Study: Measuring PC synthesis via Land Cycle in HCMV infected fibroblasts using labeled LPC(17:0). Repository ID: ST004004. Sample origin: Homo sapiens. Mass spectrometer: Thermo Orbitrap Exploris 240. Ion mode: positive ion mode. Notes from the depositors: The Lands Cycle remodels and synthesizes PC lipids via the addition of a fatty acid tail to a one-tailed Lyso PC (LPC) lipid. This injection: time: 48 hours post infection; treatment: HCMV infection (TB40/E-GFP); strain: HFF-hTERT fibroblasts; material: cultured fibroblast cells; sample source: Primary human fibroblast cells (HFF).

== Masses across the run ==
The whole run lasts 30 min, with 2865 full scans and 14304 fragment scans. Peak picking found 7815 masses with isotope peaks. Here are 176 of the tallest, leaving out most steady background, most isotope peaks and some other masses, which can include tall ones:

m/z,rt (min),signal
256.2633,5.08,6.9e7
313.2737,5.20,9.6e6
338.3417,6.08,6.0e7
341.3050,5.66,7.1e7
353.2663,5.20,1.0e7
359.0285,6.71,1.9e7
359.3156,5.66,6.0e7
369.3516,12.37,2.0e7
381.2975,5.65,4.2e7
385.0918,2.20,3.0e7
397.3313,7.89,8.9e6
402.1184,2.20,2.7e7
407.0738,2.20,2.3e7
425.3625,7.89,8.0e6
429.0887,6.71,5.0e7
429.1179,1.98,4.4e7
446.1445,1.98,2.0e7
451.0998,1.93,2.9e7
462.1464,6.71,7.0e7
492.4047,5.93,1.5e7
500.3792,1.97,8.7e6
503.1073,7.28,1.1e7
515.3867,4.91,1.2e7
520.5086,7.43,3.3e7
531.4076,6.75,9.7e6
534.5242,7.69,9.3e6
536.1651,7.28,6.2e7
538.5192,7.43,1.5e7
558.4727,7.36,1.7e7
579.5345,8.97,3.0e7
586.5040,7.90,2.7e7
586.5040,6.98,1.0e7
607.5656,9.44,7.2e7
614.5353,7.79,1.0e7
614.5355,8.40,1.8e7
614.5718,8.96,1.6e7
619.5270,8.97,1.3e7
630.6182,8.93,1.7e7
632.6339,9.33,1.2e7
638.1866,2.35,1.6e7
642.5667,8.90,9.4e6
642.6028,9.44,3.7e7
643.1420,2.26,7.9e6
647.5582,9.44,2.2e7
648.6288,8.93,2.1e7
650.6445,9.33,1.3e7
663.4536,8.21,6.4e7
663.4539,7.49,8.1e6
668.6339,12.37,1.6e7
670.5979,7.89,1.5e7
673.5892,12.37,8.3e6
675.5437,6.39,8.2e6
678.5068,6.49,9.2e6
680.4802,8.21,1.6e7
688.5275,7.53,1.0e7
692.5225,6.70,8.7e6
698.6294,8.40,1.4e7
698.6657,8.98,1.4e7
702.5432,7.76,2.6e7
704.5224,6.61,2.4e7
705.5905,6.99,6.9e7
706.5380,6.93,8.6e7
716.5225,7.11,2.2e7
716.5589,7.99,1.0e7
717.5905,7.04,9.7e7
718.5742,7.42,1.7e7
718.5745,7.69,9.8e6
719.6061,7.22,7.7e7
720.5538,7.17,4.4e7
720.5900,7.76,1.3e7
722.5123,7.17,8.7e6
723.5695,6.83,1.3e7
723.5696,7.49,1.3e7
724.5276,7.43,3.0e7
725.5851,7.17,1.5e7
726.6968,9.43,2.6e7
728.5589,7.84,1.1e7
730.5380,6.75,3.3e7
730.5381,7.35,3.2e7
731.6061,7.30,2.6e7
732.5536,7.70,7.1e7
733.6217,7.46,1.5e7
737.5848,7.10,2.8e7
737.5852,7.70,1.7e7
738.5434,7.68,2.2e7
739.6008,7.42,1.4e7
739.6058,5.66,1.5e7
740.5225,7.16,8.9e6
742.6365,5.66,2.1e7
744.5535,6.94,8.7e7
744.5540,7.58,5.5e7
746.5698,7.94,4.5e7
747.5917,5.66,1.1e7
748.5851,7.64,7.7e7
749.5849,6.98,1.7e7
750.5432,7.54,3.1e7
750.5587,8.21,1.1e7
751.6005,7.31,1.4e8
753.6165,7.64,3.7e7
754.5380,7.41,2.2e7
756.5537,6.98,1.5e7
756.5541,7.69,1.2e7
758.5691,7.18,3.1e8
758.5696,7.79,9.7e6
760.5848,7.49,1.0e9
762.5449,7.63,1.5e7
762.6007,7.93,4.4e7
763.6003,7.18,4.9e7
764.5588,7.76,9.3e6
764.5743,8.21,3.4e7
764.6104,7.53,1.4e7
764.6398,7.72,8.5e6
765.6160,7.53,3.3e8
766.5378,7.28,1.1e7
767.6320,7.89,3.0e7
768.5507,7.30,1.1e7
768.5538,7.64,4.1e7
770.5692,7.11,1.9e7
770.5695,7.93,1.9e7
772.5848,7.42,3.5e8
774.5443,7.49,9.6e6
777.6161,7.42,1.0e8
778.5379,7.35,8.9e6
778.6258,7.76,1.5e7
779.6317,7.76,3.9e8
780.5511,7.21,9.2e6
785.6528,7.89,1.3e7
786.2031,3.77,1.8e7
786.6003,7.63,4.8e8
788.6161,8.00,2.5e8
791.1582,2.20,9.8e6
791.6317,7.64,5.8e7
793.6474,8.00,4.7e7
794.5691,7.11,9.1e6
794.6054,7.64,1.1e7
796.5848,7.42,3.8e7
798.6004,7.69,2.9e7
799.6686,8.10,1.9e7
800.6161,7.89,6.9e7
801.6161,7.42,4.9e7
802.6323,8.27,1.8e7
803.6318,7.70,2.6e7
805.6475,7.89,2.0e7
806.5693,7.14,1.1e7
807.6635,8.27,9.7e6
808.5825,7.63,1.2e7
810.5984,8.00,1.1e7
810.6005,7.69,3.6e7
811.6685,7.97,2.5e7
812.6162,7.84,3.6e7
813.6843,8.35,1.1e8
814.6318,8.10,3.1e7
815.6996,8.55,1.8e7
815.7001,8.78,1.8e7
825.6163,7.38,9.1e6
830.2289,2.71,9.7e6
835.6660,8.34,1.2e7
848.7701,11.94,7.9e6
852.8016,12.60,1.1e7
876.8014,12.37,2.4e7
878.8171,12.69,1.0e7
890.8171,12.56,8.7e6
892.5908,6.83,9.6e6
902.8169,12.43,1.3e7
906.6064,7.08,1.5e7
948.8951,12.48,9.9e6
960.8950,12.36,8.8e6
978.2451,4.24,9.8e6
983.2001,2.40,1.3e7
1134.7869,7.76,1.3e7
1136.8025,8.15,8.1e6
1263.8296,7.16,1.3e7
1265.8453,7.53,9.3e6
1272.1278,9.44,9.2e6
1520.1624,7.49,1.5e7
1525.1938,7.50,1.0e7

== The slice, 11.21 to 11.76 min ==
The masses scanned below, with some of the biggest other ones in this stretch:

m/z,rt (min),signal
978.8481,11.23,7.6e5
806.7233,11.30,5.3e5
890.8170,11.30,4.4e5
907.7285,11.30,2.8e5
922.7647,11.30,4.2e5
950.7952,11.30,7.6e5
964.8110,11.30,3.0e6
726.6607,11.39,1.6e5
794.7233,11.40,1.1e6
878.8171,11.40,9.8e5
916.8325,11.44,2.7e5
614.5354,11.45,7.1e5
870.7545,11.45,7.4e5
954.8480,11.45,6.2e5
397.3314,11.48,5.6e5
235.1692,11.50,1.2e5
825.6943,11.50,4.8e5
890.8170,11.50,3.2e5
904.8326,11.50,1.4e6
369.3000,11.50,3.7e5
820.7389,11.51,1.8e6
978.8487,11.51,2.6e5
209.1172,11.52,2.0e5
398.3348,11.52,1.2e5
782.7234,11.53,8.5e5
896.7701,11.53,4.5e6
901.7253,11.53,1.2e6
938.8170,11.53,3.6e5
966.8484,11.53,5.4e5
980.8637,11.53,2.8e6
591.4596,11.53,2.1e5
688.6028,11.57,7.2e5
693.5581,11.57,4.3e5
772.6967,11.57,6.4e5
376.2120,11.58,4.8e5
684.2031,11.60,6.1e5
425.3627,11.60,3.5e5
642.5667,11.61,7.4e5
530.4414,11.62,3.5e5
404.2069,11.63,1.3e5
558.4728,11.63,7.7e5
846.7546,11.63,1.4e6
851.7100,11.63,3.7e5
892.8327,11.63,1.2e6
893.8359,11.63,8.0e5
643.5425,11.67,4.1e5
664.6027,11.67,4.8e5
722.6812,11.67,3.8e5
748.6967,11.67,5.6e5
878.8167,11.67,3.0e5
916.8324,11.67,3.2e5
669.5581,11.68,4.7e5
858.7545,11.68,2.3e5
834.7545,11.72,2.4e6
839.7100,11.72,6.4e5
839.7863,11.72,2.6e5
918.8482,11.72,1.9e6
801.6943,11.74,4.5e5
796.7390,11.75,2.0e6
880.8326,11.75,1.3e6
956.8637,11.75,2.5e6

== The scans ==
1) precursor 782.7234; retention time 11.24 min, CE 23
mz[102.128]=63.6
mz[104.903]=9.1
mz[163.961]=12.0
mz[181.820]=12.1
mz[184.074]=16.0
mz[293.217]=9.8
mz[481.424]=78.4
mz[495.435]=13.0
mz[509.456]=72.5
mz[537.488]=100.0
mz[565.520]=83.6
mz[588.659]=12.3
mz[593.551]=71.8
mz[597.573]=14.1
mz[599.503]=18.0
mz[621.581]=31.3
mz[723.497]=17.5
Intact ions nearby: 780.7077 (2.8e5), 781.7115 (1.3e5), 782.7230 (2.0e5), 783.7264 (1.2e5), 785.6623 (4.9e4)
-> The ion is C48H96NO6+.

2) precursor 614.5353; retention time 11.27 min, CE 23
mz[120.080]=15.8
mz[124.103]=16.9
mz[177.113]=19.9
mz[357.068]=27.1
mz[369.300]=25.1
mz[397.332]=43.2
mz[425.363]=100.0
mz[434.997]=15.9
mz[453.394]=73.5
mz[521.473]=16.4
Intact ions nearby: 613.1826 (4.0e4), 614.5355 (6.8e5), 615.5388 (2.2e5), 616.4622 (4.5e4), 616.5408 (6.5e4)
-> C36H72NO6+; most likely C36H68O6 as [M+NH4]+. No structure assigned.

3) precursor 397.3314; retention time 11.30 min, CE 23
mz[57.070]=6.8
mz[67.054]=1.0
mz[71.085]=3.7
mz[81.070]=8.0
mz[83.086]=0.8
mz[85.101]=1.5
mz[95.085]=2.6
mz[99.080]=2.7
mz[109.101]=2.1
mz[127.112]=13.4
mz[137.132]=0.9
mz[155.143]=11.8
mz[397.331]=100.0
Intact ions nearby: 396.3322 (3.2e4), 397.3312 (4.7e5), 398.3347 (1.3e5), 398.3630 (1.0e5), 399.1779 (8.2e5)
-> The ion is C24H45O4+. Class: Fatty Acyls.

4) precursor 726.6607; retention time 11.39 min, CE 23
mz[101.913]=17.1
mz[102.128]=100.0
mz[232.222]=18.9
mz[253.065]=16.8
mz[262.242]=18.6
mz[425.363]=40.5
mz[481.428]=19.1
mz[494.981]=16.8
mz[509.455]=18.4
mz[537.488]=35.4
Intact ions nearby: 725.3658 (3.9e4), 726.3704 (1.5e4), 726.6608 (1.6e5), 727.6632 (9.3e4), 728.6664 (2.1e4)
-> The ion is C44H88NO6+.

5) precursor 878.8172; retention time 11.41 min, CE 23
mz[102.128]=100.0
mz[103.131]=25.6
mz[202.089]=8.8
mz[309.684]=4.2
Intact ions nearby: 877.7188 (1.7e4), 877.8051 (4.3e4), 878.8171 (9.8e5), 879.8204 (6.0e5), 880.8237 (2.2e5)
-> The ion is C55H108NO6+.

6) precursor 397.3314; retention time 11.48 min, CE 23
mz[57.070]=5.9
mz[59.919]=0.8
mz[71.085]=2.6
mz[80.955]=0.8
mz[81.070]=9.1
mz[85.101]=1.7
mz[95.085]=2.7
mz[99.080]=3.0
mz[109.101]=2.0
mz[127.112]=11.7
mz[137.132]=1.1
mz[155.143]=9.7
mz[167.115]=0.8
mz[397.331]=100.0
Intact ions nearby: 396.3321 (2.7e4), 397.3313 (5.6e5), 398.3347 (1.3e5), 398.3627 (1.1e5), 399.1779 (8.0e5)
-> The ion is C24H45O4+. Class: Fatty Acyls. Possibly formed in the source.

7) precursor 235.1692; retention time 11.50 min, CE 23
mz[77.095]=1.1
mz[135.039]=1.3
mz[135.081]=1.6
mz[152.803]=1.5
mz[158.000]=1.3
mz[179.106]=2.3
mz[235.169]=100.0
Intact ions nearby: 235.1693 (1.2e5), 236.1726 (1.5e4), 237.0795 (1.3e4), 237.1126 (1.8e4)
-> Mass differences fit C4H8 to 179.106. Best ion formula, uncertain: C15H23O2+.

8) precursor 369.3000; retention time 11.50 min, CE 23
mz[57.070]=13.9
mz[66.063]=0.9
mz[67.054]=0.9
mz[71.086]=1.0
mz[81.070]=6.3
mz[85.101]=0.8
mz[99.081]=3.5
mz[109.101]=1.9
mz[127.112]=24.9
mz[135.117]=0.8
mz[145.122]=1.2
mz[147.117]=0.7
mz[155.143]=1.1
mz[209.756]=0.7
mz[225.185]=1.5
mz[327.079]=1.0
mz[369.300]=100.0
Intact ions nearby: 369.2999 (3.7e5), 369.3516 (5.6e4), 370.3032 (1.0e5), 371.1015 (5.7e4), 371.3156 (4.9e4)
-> The ion is C22H41O4+. Class: Fatty Acyls. Possibly formed in the source.

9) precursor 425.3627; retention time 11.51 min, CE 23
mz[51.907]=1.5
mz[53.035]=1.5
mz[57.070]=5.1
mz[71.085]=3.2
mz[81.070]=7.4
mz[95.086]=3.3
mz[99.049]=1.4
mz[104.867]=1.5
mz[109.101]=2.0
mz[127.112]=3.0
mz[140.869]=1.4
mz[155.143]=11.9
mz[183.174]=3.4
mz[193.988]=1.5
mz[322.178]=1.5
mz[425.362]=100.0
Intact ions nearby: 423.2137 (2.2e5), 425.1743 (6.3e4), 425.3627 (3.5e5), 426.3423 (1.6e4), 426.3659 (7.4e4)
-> The ion is C26H49O4+. Possibly formed in the source.

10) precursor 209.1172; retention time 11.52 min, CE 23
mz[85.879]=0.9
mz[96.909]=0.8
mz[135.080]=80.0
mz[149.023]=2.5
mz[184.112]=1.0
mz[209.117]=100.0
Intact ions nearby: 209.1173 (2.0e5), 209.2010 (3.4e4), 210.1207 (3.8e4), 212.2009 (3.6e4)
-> The ion is C12H17O3+.

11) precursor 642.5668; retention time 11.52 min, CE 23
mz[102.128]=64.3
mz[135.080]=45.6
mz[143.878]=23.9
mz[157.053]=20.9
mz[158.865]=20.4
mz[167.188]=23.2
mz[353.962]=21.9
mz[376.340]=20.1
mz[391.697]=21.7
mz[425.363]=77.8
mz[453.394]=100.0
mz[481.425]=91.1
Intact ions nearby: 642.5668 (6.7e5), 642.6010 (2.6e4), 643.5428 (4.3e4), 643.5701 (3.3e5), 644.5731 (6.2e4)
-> The ion is C38H76NO6+.

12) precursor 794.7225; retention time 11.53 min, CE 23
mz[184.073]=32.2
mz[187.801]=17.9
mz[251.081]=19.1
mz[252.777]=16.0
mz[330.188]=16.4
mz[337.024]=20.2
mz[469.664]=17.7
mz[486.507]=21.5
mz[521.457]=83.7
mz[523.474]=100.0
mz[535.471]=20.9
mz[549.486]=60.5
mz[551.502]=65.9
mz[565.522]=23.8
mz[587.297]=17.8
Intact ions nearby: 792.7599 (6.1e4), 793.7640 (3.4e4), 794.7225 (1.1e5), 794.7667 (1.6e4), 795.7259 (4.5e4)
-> Level 3: TG 46:1 | C49H92O6 | [M+NH4]+. Sum composition; the individual chains are not resolved.

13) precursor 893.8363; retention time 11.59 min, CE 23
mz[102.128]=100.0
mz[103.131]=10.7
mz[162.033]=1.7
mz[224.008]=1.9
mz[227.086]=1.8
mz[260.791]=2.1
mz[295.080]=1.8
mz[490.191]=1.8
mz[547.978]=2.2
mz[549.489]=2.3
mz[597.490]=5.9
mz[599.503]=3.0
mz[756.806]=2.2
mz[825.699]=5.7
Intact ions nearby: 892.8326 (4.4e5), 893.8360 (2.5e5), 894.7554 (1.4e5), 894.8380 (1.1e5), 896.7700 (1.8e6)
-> Best ion formula, uncertain: C56H110NO6+. The selected precursor is its M+1 isotope peak.

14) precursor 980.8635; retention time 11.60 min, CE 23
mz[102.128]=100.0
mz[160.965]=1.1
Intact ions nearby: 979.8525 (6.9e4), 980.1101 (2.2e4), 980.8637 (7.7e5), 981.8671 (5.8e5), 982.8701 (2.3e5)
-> Best ion formula, uncertain: C63H114NO6+.

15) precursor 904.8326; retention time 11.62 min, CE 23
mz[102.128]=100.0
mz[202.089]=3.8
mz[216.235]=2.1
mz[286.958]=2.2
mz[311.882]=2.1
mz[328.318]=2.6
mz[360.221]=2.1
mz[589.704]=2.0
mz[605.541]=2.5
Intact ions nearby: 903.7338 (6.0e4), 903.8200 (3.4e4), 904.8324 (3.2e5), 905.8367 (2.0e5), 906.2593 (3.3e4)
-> The ion is C57H110NO6+. A better scan would help confirm this.

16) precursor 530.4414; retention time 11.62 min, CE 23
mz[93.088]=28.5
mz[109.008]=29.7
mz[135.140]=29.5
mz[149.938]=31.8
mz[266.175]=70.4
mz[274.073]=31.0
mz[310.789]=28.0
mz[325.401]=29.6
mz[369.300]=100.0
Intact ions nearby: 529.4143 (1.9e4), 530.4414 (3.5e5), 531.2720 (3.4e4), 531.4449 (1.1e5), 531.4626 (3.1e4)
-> Best ion formula, uncertain: C30H60NO6+.

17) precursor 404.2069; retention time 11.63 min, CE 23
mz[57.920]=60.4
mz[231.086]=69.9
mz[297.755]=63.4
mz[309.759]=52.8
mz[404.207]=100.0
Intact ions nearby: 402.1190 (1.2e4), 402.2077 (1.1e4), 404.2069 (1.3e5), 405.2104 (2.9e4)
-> Best ion formula, uncertain: C22H30NO6+. Much of the strong signal is not assigned to this ion.

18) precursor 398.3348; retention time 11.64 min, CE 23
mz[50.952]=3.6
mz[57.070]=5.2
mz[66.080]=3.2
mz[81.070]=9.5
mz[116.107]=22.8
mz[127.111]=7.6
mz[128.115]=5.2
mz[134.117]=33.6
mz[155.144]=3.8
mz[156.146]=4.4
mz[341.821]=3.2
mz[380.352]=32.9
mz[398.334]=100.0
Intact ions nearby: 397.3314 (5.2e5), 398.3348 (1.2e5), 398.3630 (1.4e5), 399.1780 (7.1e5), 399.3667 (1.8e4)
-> The ion is C24H45O4+. The selected precursor is its M+1 isotope peak. The spectrum may be mixed.

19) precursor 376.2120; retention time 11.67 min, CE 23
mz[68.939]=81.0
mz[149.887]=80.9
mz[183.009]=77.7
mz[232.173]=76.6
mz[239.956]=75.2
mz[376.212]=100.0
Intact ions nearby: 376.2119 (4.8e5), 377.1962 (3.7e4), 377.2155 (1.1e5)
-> Best ion formula, uncertain: C21H30NO5+. A better scan would help confirm this. Much of the strong signal is not assigned to this ion.

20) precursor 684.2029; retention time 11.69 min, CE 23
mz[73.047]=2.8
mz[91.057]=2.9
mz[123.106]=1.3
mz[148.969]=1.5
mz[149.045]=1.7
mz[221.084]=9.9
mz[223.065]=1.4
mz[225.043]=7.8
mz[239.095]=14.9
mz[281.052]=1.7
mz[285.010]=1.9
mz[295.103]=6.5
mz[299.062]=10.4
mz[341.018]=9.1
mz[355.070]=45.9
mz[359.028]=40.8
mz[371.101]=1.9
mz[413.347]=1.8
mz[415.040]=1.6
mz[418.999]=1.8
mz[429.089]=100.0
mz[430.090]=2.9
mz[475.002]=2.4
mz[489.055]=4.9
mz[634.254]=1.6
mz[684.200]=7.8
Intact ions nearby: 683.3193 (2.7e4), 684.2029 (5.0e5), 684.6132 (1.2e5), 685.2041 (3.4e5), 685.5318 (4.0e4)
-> Reads as siloxane background ion.

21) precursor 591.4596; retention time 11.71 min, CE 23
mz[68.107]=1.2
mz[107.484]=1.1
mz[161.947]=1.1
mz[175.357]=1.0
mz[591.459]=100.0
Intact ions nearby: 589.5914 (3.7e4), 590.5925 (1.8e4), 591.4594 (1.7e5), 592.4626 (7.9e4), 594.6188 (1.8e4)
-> Best ion formula, uncertain: C34H64NaO6+. A better scan would help confirm this.

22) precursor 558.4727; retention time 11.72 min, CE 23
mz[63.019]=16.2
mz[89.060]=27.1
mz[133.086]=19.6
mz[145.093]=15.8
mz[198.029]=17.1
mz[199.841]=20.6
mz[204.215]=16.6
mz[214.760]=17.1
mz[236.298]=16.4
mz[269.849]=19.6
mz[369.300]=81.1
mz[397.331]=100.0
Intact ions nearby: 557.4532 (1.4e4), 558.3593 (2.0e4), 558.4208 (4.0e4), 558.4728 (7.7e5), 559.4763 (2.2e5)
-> C32H64NO6+; most likely C32H60O6 as [M+NH4]+. No structure assigned. A better scan would help confirm this.

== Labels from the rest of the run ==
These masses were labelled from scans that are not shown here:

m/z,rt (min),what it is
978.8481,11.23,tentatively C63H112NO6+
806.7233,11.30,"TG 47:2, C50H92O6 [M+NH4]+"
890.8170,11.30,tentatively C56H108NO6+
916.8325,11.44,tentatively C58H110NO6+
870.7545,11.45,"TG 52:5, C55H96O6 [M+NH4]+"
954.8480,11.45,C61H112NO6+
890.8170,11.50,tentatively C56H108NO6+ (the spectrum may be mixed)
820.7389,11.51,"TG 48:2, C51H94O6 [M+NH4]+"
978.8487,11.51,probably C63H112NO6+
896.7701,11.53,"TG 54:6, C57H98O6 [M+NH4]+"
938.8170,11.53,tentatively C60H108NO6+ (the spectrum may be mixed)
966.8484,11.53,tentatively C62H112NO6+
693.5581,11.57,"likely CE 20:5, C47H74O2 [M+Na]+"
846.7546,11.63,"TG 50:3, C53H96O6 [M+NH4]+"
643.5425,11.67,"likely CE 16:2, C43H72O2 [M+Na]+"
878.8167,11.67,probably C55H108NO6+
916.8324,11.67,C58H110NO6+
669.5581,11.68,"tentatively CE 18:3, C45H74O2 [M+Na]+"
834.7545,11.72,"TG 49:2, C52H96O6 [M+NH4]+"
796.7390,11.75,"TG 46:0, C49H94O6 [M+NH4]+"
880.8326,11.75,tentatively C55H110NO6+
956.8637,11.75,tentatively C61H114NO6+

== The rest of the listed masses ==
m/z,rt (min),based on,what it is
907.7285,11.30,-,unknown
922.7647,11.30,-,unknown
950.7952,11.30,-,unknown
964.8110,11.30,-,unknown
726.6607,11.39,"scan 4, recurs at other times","C44H88NO6+ (perhaps background, or a peak's tail)"
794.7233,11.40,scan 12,"TG 46:1, C49H92O6 [M+NH4]+"
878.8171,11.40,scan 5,C55H108NO6+
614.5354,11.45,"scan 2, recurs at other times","probably C36H68O6 [M+NH4]+ (perhaps background, or a peak's tail)"
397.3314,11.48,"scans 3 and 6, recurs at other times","C24H45O4+ (perhaps background, or a peak's tail)"
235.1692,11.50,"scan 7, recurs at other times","tentatively C15H23O2+ (perhaps background, or a peak's tail)"
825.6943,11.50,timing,probably [M+Na]+ of the molecule that gives 820.7389 (TG 48:2)
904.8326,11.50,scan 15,probably C57H110NO6+
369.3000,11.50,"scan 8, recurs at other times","C22H41O4+ (perhaps background, or a peak's tail)"
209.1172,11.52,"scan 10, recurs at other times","C12H17O3+ (perhaps background, or a peak's tail)"
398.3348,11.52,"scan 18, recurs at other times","perhaps an isotope peak of C24H45O4+ (perhaps background, or a peak's tail)"
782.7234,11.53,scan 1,C48H96NO6+
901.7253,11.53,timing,probably [M+Na]+ of the molecule that gives 896.7701 (TG 54:6)
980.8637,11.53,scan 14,tentatively C63H114NO6+
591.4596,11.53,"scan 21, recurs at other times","tentatively C34H64NaO6+ (perhaps background, or a peak's tail)"
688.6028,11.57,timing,probably [M+NH4]+ of the molecule that gives 693.5581 (likely CE 20:5)
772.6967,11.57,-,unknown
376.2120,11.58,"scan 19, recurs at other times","tentatively C21H30NO5+ (the spectrum may be mixed) (perhaps background, or a peak's tail)"
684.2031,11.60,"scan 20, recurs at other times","probably a siloxane background ion (perhaps background, or a peak's tail)"
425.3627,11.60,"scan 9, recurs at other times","C26H49O4+ (perhaps background, or a peak's tail)"
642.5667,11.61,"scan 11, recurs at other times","C38H76NO6+ (perhaps background, or a peak's tail)"
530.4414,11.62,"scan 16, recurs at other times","tentatively C30H60NO6+ (perhaps background, or a peak's tail)"
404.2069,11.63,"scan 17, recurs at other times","tentatively C22H30NO6+ (the spectrum may be mixed) (perhaps background, or a peak's tail)"
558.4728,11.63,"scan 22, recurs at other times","probably C32H60O6 [M+NH4]+ (perhaps background, or a peak's tail)"
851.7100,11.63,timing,probably [M+Na]+ of the molecule that gives 846.7546 (TG 50:3)
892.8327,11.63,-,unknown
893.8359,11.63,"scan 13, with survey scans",probably an isotope peak of 892.8327
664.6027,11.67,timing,probably [M+NH4]+ of the molecule that gives 669.5581 (tentatively CE 18:3)
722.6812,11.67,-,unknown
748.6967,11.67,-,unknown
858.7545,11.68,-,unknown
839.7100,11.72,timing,probably [M+Na]+ of the molecule that gives 834.7545 (TG 49:2)
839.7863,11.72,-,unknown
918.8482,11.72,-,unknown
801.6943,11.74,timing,probably [M+Na]+ of the molecule that gives 796.7390 (TG 46:0)

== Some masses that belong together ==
- At 11.51 min, 2 masses probably come from one molecule, TG 48:2 (C51H94O6): 820.7389 [M+NH4]+ and 825.6943 [M+Na]+.
- At 11.53 min, 2 masses probably come from one molecule, TG 54:6 (C57H98O6): 896.7701 [M+NH4]+ and 901.7253 [M+Na]+.
- At 11.57 min, 2 masses probably come from one molecule, likely CE 20:5 (C47H74O2): 693.5581 [M+Na]+ and 688.6028 [M+NH4]+.
- At 11.63 min, 2 masses probably come from one molecule, TG 50:3 (C53H96O6): 846.7546 [M+NH4]+ and 851.7100 [M+Na]+.
- At 11.68 min, 2 masses probably come from one molecule, tentatively CE 18:3 (C45H74O2): 669.5581 [M+Na]+ and 664.6027 [M+NH4]+.
- At 11.72 min, 2 masses probably come from one molecule, TG 49:2 (C52H96O6): 834.7545 [M+NH4]+ and 839.7100 [M+Na]+.
- At 11.75 min, 2 masses probably come from one molecule, TG 46:0 (C49H94O6): 796.7390 [M+NH4]+ and 801.6943 [M+Na]+.